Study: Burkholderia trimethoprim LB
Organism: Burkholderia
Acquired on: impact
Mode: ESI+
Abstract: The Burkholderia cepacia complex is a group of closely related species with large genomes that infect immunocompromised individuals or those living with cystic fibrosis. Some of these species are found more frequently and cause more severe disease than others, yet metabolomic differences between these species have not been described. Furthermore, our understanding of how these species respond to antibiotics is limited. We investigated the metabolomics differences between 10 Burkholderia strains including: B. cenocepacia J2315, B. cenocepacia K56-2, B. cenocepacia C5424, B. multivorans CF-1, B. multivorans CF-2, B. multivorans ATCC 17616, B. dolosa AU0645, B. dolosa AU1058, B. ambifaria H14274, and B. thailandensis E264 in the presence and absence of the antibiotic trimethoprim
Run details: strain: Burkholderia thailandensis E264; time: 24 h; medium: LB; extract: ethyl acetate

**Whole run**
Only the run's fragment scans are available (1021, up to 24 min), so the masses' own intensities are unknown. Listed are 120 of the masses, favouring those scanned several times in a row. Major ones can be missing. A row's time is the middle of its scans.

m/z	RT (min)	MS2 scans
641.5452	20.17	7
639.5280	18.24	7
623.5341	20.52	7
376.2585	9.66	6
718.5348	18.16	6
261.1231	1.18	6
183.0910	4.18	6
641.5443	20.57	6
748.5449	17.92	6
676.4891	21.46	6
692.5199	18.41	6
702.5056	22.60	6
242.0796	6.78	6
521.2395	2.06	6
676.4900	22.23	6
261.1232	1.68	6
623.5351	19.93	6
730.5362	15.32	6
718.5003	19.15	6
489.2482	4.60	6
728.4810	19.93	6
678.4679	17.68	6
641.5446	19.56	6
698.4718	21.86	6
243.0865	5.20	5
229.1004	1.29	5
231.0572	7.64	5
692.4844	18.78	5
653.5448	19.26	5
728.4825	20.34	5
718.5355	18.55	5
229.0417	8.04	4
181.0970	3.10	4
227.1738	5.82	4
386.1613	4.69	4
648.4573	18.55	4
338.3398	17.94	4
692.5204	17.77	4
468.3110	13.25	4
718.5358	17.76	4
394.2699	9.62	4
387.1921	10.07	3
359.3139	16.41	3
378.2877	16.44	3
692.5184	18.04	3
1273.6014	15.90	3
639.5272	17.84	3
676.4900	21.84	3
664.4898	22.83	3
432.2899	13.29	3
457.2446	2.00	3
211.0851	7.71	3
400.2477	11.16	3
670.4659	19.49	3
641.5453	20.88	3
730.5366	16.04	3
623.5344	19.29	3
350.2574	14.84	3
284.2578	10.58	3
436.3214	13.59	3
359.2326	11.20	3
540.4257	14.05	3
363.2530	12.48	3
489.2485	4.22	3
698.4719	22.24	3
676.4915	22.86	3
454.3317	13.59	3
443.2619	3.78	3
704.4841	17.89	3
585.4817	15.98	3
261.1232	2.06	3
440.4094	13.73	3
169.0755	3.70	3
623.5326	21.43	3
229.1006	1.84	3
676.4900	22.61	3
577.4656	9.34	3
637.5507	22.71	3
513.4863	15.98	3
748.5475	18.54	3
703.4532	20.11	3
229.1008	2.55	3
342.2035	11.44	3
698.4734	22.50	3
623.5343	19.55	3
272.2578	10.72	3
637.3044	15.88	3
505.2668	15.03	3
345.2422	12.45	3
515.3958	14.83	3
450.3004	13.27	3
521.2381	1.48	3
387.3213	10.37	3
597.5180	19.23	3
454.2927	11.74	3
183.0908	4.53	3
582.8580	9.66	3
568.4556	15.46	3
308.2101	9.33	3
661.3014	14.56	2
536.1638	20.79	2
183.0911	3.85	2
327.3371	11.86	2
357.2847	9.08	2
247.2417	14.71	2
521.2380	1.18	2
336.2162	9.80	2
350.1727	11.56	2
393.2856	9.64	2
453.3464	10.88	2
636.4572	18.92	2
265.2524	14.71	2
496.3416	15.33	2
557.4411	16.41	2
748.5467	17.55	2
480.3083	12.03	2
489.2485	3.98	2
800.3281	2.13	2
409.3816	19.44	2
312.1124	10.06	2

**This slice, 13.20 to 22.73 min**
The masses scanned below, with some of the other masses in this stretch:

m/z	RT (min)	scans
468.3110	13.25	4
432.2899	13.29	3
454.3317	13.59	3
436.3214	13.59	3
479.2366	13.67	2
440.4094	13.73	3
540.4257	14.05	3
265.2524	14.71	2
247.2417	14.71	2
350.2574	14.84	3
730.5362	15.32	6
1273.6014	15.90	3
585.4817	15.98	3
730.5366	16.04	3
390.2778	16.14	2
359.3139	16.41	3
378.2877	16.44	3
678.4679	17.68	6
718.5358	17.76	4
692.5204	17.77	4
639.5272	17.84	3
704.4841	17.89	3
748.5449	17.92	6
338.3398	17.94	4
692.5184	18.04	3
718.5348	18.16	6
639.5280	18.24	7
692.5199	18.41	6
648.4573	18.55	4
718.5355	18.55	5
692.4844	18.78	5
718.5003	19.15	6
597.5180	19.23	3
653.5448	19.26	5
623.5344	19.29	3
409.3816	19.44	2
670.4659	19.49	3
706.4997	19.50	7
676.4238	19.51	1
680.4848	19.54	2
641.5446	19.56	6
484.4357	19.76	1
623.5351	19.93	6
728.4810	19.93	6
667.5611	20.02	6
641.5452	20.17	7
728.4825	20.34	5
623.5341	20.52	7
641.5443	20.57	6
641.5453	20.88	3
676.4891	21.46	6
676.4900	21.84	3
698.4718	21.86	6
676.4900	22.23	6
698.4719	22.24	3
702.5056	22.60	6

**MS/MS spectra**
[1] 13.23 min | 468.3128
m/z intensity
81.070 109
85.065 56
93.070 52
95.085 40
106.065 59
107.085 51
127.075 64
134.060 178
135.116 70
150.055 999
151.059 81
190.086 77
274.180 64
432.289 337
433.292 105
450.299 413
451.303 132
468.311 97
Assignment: Ion C29H42NO4+, likely [M+H]+ of C29H41NO4; structure open. Estimated probability 0.91. Class: Prenol lipids.
Fragment ions:
m/z 81.070 C6H9+
m/z 85.065 C5H9O+
m/z 93.070 C7H9+
m/z 95.085 C7H11+
m/z 106.065 C7H8N+
m/z 107.085 C8H11+
m/z 127.075 C7H11O2+
m/z 134.060 C8H8NO+
m/z 135.116 C10H15+
m/z 150.055 C8H8NO2+
m/z 190.086 C11H12NO2+
m/z 274.180 C17H24NO2+
m/z 432.289 C29H38NO2+ loss of 2 H2O
m/z 450.299 C29H40NO3+ loss of H2O
m/z 468.311 C29H42NO4+ precursor
Candidates for C29H41NO4 [M+H]+, with the chance of each:
Xanthomonic acid, CC(=CCCC(C)=CCc1cc(C(=O)O)ccc1N)CCC=C(C)CCC=C(C)CCC(=O)O, p=48%
something else, p=52%

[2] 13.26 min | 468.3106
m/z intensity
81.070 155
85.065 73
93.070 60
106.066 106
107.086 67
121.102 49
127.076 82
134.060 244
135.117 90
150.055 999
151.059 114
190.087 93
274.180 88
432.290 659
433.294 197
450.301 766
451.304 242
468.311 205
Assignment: Ion C29H42NO4+, likely [M+H]+ of C29H41NO4; structure open. Estimated probability 0.91. Class: Prenol lipids.
Fragment ions:
m/z 81.070 C6H9+
m/z 85.065 C5H9O+
m/z 93.070 C7H9+
m/z 106.066 C7H8N+
m/z 107.086 C8H11+
m/z 121.102 C9H13+
m/z 127.076 C7H11O2+
m/z 134.060 C8H8NO+
m/z 135.117 C10H15+
m/z 150.055 C8H8NO2+
m/z 190.087 C11H12NO2+
m/z 274.180 C17H24NO2+
m/z 432.290 C29H38NO2+ loss of 2 H2O
m/z 450.301 C29H40NO3+ loss of H2O
m/z 468.311 C29H42NO4+ precursor
Candidates for C29H41NO4 [M+H]+, with the chance of each:
Xanthomonic acid, CC(=CCCC(C)=CCc1cc(C(=O)O)ccc1N)CCC=C(C)CCC=C(C)CCC(=O)O, p=48%
something else, p=52%

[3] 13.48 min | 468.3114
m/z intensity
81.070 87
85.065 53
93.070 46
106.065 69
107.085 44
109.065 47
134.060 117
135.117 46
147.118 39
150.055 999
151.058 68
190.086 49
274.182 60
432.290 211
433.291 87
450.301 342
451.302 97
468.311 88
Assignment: Ion C29H42NO4+, likely [M+H]+ of C29H41NO4; structure open. Estimated probability 0.90. Class: Prenol lipids.
Fragment ions:
m/z 81.070 C6H9+
m/z 85.065 C5H9O+
m/z 93.070 C7H9+
m/z 106.065 C7H8N+
m/z 107.085 C8H11+
m/z 109.065 C7H9O+
m/z 134.060 C8H8NO+
m/z 135.117 C10H15+
m/z 150.055 C8H8NO2+
m/z 190.086 C11H12NO2+
m/z 274.182 C17H24NO2+
m/z 432.290 C29H38NO2+ loss of 2 H2O
m/z 450.301 C29H40NO3+ loss of H2O
m/z 468.311 C29H42NO4+ precursor
Candidates for C29H41NO4 [M+H]+, with the chance of each:
Xanthomonic acid, CC(=CCCC(C)=CCc1cc(C(=O)O)ccc1N)CCC=C(C)CCC=C(C)CCC(=O)O, p=48%
something else, p=52%

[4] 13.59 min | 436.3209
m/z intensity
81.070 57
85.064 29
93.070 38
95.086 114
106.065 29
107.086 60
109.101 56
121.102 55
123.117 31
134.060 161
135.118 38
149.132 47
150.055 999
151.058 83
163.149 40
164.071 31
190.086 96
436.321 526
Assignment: Composition C29H42NO2+; not identified further. Another ion of the same compound would help confirm this. Estimated probability 0.92.
Fragment ions:
m/z 81.070 C6H9+
m/z 95.086 C7H11+
m/z 107.086 C8H11+
m/z 109.101 C8H13+
m/z 121.102 C9H13+
m/z 134.060 C8H8NO+
m/z 149.132 C11H17+
m/z 150.055 C8H8NO2+
m/z 163.149 C12H19+
m/z 190.086 C11H12NO2+
m/z 436.321 C29H42NO2+ precursor

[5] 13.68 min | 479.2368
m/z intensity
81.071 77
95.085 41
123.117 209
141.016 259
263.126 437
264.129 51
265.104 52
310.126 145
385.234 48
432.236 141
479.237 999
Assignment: Ion C22H36N2NaO8+, likely [M+Na]+ of C22H36N2O8; structure open. Estimated probability 0.93. Class: Prenol lipids.
Fragment ions:
m/z 81.071 C6H9+
m/z 123.117 C9H15+
m/z 479.237 C22H36N2NaO8+ precursor

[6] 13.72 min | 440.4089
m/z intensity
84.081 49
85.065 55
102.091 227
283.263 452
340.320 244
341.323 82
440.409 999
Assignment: Ion C27H54NO3+, likely [M+H]+ of C27H53NO3; structure open. Estimated probability 0.93. Class: Fatty Acyls.
Fragment ions:
m/z 84.081 C5H10N+
m/z 85.065 C5H9O+
m/z 102.091 C5H12NO+
m/z 283.263 C18H35O2+
m/z 340.320 C21H42NO2+
m/z 440.409 C27H54NO3+ precursor
Candidates for C27H53NO3 [M+H]+, with the chance of each:
CCCCCCCCCCCCCCCC(=O)OCCN1C(C)(C)CC(O)CC1(C)C (in silico), p=21%
something else, p=79%

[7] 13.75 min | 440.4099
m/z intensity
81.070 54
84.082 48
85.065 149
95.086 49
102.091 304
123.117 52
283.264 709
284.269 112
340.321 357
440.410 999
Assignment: Ion C27H54NO3+, likely [M+H]+ of C27H53NO3; structure open. Estimated probability 0.95.
Fragment ions:
m/z 81.070 C6H9+
m/z 84.082 C5H10N+
m/z 85.065 C5H9O+
m/z 95.086 C7H11+
m/z 102.091 C5H12NO+
m/z 123.117 C9H15+
m/z 283.264 C18H35O2+
m/z 340.321 C21H42NO2+
m/z 440.410 C27H54NO3+ precursor
Candidates for C27H53NO3 [M+H]+, with the chance of each:
CCCCCCCCCCCCCCCC(=O)OCCN1C(C)(C)CC(O)CC1(C)C (in silico), p=20%
something else, p=80%

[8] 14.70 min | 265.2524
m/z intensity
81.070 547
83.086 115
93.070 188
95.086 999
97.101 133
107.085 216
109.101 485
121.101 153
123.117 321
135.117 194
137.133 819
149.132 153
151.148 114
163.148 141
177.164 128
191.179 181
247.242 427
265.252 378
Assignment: Composition C18H33O+; not identified further. Estimated probability 1.00.
Fragment ions:
m/z 81.070 C6H9+
m/z 83.086 C6H11+
m/z 93.070 C7H9+
m/z 95.086 C7H11+
m/z 97.101 C7H13+
m/z 107.085 C8H11+
m/z 109.101 C8H13+
m/z 121.101 C9H13+
m/z 123.117 C9H15+
m/z 135.117 C10H15+
m/z 137.133 C10H17+
m/z 149.132 C11H17+
m/z 151.148 C11H19+
m/z 163.148 C12H19+
m/z 177.164 C13H21+ loss of C5H12O
m/z 191.179 C14H23+ loss of C4H10O
m/z 247.242 C18H31+ loss of H2O
m/z 265.252 C18H33O+ precursor

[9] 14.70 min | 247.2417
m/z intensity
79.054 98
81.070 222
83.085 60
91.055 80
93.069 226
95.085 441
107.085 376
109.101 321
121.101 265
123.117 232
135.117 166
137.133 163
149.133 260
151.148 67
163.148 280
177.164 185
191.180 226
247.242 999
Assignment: Composition C18H31+; not identified further. Estimated probability 1.00.
Fragment ions:
m/z 79.054 C6H7+
m/z 81.070 C6H9+
m/z 83.085 C6H11+
m/z 91.055 C7H7+
m/z 93.069 C7H9+
m/z 95.085 C7H11+
m/z 107.085 C8H11+
m/z 109.101 C8H13+
m/z 121.101 C9H13+
m/z 123.117 C9H15+
m/z 135.117 C10H15+
m/z 137.133 C10H17+
m/z 149.133 C11H17+ loss of C7H14
m/z 151.148 C11H19+ loss of C7H12
m/z 163.148 C12H19+ loss of C6H12
m/z 177.164 C13H21+ loss of C5H10
m/z 191.180 C14H23+ loss of C4H8
m/z 247.242 C18H31+ precursor
Candidates, with the chance of each:
octadeca-7,9,12-trien-6-ol, CCCCCC=CCC=CC=CC(O)CCCCC as [M+H-H2O]+, p=18%
6S,7R-Epoxy-3Z,9Z-octadecadiene, CCC=CCC1OC1CC=CCCCCCCCC as [M+H-H2O]+, p=5%
octadeca-3,6,9,12-tetraene, CCC=CCC=CCC=CCC=CCCCCC as [M+H]+, p=5%
something else, p=72%

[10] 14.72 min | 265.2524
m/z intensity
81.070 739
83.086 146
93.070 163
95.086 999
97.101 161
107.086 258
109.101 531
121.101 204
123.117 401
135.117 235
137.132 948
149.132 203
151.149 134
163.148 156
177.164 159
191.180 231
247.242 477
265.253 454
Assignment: Composition C18H33O+; not identified further. Estimated probability 1.00.
Fragment ions:
m/z 81.070 C6H9+
m/z 83.086 C6H11+
m/z 93.070 C7H9+
m/z 95.086 C7H11+
m/z 97.101 C7H13+
m/z 107.086 C8H11+
m/z 109.101 C8H13+
m/z 121.101 C9H13+
m/z 123.117 C9H15+
m/z 135.117 C10H15+
m/z 137.132 C10H17+
m/z 149.132 C11H17+
m/z 151.149 C11H19+
m/z 163.148 C12H19+
m/z 177.164 C13H21+ loss of C5H12O
m/z 191.180 C14H23+ loss of C4H10O
m/z 247.242 C18H31+ loss of H2O
m/z 265.253 C18H33O+ precursor

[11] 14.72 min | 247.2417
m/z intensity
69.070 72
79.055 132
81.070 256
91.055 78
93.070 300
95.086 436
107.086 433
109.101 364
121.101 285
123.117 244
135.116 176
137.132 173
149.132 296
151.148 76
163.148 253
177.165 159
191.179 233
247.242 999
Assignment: Composition C18H31+; not identified further. Estimated probability 1.00.
Fragment ions:
m/z 69.070 C5H9+
m/z 79.055 C6H7+
m/z 81.070 C6H9+
m/z 91.055 C7H7+
m/z 93.070 C7H9+
m/z 95.086 C7H11+
m/z 107.086 C8H11+
m/z 109.101 C8H13+
m/z 121.101 C9H13+
m/z 123.117 C9H15+
m/z 135.116 C10H15+
m/z 137.132 C10H17+
m/z 149.132 C11H17+ loss of C7H14
m/z 151.148 C11H19+ loss of C7H12
m/z 163.148 C12H19+ loss of C6H12
m/z 177.165 C13H21+ loss of C5H10
m/z 191.179 C14H23+ loss of C4H8
m/z 247.242 C18H31+ precursor
Candidates, with the chance of each:
octadeca-7,9,12-trien-6-ol, CCCCCC=CCC=CC=CC(O)CCCCC as [M+H-H2O]+, p=13%
octadeca-9,12,15-trien-8-ol, CCC=CCC=CCC=CC(O)CCCCCCC as [M+H-H2O]+, p=5%
octadeca-3,6,9,12-tetraene, CCC=CCC=CCC=CCC=CCCCCC as [M+H]+, p=3%
something else, p=79%

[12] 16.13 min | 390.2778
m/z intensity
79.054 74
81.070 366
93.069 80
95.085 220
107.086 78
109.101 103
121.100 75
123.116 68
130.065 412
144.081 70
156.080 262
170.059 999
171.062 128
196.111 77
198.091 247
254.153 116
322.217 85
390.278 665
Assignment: Ion C27H36NO+, likely [M+H]+ of C27H35NO; structure open. Estimated probability 0.91. Class: Prenol lipids.
Fragment ions:
m/z 79.054 C6H7+
m/z 81.070 C6H9+
m/z 93.069 C7H9+
m/z 95.085 C7H11+
m/z 107.086 C8H11+
m/z 109.101 C8H13+
m/z 121.100 C9H13+
m/z 123.116 C9H15+
m/z 130.065 C9H8N+
m/z 144.081 C10H10N+
m/z 156.080 C11H10N+
m/z 170.059 C11H8NO+
m/z 196.111 C14H14N+
m/z 198.091 C13H12NO+
m/z 254.153 C17H20NO+
m/z 322.217 C22H28NO+ loss of C5H8
m/z 390.278 C27H36NO+ precursor

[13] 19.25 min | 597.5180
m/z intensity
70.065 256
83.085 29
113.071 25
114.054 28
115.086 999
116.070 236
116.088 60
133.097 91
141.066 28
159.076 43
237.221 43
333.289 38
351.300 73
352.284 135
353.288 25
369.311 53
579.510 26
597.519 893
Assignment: [M+H]+ of C35H68N2O5; a weak lead is 5-amino-2-(9-undecanoyloxynonadecanoylamino)pentanoic acid, CCCCCCCCCCC(=O)OC(CCCCCCCCCC)CCCCCCCC(=O)NC(CCCN)C(=O)O or something close to it. Estimated probability 0.53. Class: Carboxylic acids and derivatives.
Fragment ions:
m/z 70.065 C4H8N+
m/z 115.086 C5H11N2O+
m/z 116.070 C5H10NO2+
m/z 133.097 C5H13N2O2+
m/z 159.076 C6H11N2O3+
m/z 237.221 C16H29O+
m/z 351.300 C21H39N2O2+
m/z 352.284 C21H38NO3+
m/z 369.311 C21H41N2O3+
m/z 597.519 C35H69N2O5+ precursor

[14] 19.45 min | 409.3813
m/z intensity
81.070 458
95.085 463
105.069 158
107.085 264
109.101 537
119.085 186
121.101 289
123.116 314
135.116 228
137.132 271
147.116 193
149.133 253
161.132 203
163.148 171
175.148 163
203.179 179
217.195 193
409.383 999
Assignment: Composition C30H49+; not identified further. This scan alone may not settle the call. Estimated probability 0.98.
Fragment ions:
m/z 81.070 C6H9+
m/z 95.085 C7H11+
m/z 105.069 C8H9+
m/z 107.085 C8H11+
m/z 109.101 C8H13+
m/z 119.085 C9H11+
m/z 121.101 C9H13+
m/z 123.116 C9H15+
m/z 135.116 C10H15+
m/z 137.132 C10H17+
m/z 147.116 C11H15+
m/z 149.133 C11H17+
m/z 161.132 C12H17+
m/z 163.148 C12H19+
m/z 175.148 C13H19+
m/z 203.179 C15H23+
m/z 217.195 C16H25+
m/z 409.383 C30H49+ precursor

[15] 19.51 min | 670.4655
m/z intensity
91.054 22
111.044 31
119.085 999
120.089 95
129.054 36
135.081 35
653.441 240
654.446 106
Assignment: Best ion formula, uncertain: C40H64NO7+. Estimated probability 0.77.
Fragment ions:
m/z 119.085 C9H11+
m/z 653.441 C40H61O7+ loss of NH3

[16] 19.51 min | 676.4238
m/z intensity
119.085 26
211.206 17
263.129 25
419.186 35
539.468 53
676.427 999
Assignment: Best ion formula, uncertain: C40H60NaO7+. The selected precursor is its M+1 isotope peak. Estimated probability 0.52.

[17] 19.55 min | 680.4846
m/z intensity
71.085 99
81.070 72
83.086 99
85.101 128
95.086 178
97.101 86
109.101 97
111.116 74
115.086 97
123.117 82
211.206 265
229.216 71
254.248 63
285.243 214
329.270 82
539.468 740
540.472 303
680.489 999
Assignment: Composition C35H71NO9P+; not identified further. Estimated probability 0.99. Class: Glycerophospholipids.
Fragment ions:
m/z 71.085 C5H11+
m/z 81.070 C6H9+
m/z 83.086 C6H11+
m/z 85.101 C6H13+
m/z 95.086 C7H11+
m/z 97.101 C7H13+
m/z 109.101 C8H13+
m/z 111.116 C8H15+
m/z 123.117 C9H15+
m/z 211.206 C14H27O+
m/z 229.216 C14H29O2+
m/z 254.248 C16H32NO+
m/z 285.243 C17H33O3+
m/z 329.270 C19H37O4+
m/z 539.468 C33H63O5+
m/z 680.489 C35H71NO9P+ precursor

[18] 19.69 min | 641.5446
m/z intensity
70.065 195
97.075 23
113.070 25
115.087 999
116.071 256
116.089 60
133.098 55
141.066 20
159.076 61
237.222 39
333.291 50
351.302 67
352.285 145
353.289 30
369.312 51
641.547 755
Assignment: Ion C37H73N2O6+, likely [M+H]+ of C37H72N2O6; structure open. Estimated probability 0.83. Class: Carboxylic acids and derivatives.
Fragment ions:
m/z 70.065 C4H8N+
m/z 115.087 C5H11N2O+
m/z 116.071 C5H10NO2+
m/z 133.098 C5H13N2O2+
m/z 159.076 C6H11N2O3+
m/z 333.291 C21H37N2O+
m/z 352.285 C21H38NO3+
m/z 369.312 C21H41N2O3+
m/z 641.547 C37H73N2O6+ precursor

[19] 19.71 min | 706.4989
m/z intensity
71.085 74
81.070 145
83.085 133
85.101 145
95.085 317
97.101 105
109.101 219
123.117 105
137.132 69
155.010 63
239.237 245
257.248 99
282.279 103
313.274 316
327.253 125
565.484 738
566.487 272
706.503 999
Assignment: [M+H]+ of C37H72NO9P; a weak lead is CCCCCCCCCCCCCCCC(=O)NCCOP(=O)(O)OCC(COC(=O)CCCCC)OC(=O)CCCCCCCCC or something close to it. Estimated probability 0.52. Class: Glycerophospholipids.
Fragment ions:
m/z 71.085 C5H11+
m/z 81.070 C6H9+
m/z 83.085 C6H11+
m/z 85.101 C6H13+
m/z 95.085 C7H11+
m/z 97.101 C7H13+
m/z 109.101 C8H13+
m/z 123.117 C9H15+
m/z 137.132 C10H17+
m/z 155.010 C3H8O5P+
m/z 239.237 C16H31O+
m/z 257.248 C16H33O2+
m/z 282.279 C18H36NO+
m/z 313.274 C19H37O3+
m/z 327.253 C19H35O4+
m/z 565.484 C35H65O5+
m/z 706.503 C37H73NO9P+ precursor

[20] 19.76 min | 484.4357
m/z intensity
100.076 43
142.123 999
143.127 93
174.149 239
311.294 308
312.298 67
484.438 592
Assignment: Best ion formula, uncertain: C29H58NO4+. Estimated probability 0.82. Class: Fatty Acyls.
Fragment ions:
m/z 100.076 C5H10NO+
m/z 142.123 C8H16NO+
m/z 174.149 C9H20NO2+
m/z 311.294 C20H39O2+
m/z 484.438 C29H58NO4+ precursor

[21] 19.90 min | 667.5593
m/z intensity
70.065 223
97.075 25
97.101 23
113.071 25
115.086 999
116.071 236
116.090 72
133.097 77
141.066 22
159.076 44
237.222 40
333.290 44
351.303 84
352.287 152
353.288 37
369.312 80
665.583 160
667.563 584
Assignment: Ion C39H75N2O6+, likely [M+H]+ of C39H74N2O6; structure open. Estimated probability 0.87. Class: Carboxylic acids and derivatives.
Fragment ions:
m/z 70.065 C4H8N+
m/z 115.086 C5H11N2O+
m/z 116.071 C5H10NO2+
m/z 133.097 C5H13N2O2+
m/z 159.076 C6H11N2O3+
m/z 237.222 C16H29O+
m/z 333.290 C21H37N2O+
m/z 369.312 C21H41N2O3+
m/z 667.563 C39H75N2O6+ precursor
Candidates for C39H74N2O6 [M+H]+, with the chance of each:
CCCCCCC=CCCCCCCCC(O)CC(=O)OC(CCCCCCCCCCCCC)CC(=O)NC(CCCN)C(=O)O (in silico), p=11%
something else, p=89%

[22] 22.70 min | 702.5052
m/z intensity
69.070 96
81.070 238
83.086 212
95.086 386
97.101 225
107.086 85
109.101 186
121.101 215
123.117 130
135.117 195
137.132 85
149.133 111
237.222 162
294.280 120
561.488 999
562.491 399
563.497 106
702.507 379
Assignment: phosphatidylethanolamine; PE 33:2; C38H72NO8P; [M+H]+.
Fragment ions:
m/z 69.070 C5H9+
m/z 81.070 C6H9+
m/z 83.086 C6H11+
m/z 95.086 C7H11+
m/z 97.101 C7H13+
m/z 107.086 C8H11+
m/z 109.101 C8H13+
m/z 121.101 C9H13+
m/z 123.117 C9H15+
m/z 135.117 C10H15+
m/z 137.132 C10H17+
m/z 149.133 C11H17+
m/z 237.222 C16H29O+
m/z 294.280 C19H36NO+
m/z 561.488 C36H65O4+
m/z 702.507 C38H73NO8P+ precursor

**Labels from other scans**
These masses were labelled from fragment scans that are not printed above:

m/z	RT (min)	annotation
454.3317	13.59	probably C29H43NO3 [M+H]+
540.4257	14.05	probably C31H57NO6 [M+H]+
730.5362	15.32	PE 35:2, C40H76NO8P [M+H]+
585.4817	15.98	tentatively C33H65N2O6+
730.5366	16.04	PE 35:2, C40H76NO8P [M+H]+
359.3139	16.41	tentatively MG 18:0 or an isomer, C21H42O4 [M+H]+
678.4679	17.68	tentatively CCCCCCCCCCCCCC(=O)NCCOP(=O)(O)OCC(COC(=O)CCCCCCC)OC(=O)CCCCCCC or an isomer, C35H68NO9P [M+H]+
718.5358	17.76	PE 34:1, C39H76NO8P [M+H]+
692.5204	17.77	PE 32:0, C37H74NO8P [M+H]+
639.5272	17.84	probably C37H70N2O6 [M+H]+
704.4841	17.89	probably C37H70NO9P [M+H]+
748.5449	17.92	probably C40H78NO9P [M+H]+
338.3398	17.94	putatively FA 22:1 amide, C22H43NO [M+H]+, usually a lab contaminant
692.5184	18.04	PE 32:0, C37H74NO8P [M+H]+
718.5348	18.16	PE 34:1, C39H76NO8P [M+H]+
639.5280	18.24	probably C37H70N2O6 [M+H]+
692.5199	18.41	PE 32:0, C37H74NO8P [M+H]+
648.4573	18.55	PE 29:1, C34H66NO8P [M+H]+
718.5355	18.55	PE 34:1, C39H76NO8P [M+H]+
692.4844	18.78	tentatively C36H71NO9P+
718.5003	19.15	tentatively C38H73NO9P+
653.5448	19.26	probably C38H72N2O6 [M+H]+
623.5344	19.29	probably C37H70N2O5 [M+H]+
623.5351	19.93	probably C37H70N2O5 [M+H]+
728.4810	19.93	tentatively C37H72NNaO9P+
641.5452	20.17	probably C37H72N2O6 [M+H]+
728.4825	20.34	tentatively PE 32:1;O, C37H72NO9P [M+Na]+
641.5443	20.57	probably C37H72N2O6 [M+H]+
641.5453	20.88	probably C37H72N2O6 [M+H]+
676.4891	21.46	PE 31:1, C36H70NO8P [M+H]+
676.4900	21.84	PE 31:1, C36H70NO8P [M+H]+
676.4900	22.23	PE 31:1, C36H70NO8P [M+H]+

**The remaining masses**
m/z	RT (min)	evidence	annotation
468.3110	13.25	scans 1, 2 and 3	probably C29H41NO4 [M+H]+
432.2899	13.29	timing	probably [M+H-2H2O]+ of the molecule that gives 468.3110 (C29H41NO4)
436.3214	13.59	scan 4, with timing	probably [M+H-H2O]+ of the molecule that gives 454.3317 (C29H43NO3)
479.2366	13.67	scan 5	probably C22H36N2O8 [M+Na]+
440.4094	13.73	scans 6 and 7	probably C27H53NO3 [M+H]+
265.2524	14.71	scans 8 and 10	C18H33O+
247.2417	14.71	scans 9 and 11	C18H31+
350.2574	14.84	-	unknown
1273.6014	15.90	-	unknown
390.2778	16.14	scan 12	probably C27H35NO [M+H]+
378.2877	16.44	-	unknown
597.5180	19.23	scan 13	tentatively 5-amino-2-(9-undecanoyloxynonadecanoylamino)pentanoic acid or an isomer, C35H68N2O5 [M+H]+
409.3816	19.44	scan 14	probably C30H49+
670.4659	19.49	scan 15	tentatively C40H64NO7+
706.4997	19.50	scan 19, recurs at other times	tentatively CCCCCCCCCCCCCCCC(=O)NCCOP(=O)(O)OCC(COC(=O)CCCCC)OC(=O)CCCCCCCCC or an isomer, C37H72NO9P [M+H]+ (perhaps background, or a peak's tail)
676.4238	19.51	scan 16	perhaps an isotope peak of C40H60NaO7+
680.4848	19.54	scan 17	C35H71NO9P+
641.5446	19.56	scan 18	probably C37H72N2O6 [M+H]+
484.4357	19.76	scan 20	tentatively C29H58NO4+
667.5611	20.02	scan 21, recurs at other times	probably C39H74N2O6 [M+H]+ (perhaps background, or a peak's tail)
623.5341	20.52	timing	probably [M+H-H2O]+ of the molecule that gives 641.5443 (C37H72N2O6)
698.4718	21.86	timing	probably [M+Na]+ of the molecule that gives 676.4900 (PE 31:1)
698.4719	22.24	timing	probably [M+Na]+ of the molecule that gives 676.4900 (PE 31:1)
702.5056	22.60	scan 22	PE 33:2, C38H72NO8P [M+H]+

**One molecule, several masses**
- At 13.25 min, 2 masses probably come from one molecule, C29H41NO4: 468.3110 [M+H]+ and 432.2899 [M+H-2H2O]+.
- At 13.59 min, 2 masses probably come from one molecule, C29H43NO3: 454.3317 [M+H]+ and 436.3214 [M+H-H2O]+.
- At 20.57 min, 2 masses probably come from one molecule, C37H72N2O6: 641.5443 [M+H]+ and 623.5341 [M+H-H2O]+.
- At 21.84 min, 2 masses probably come from one molecule, PE 31:1 (C36H70NO8P): 676.4900 [M+H]+ and 698.4718 [M+Na]+.
- At 22.23 min, 2 masses probably come from one molecule, PE 31:1 (C36H70NO8P): 676.4900 [M+H]+ and 698.4719 [M+Na]+.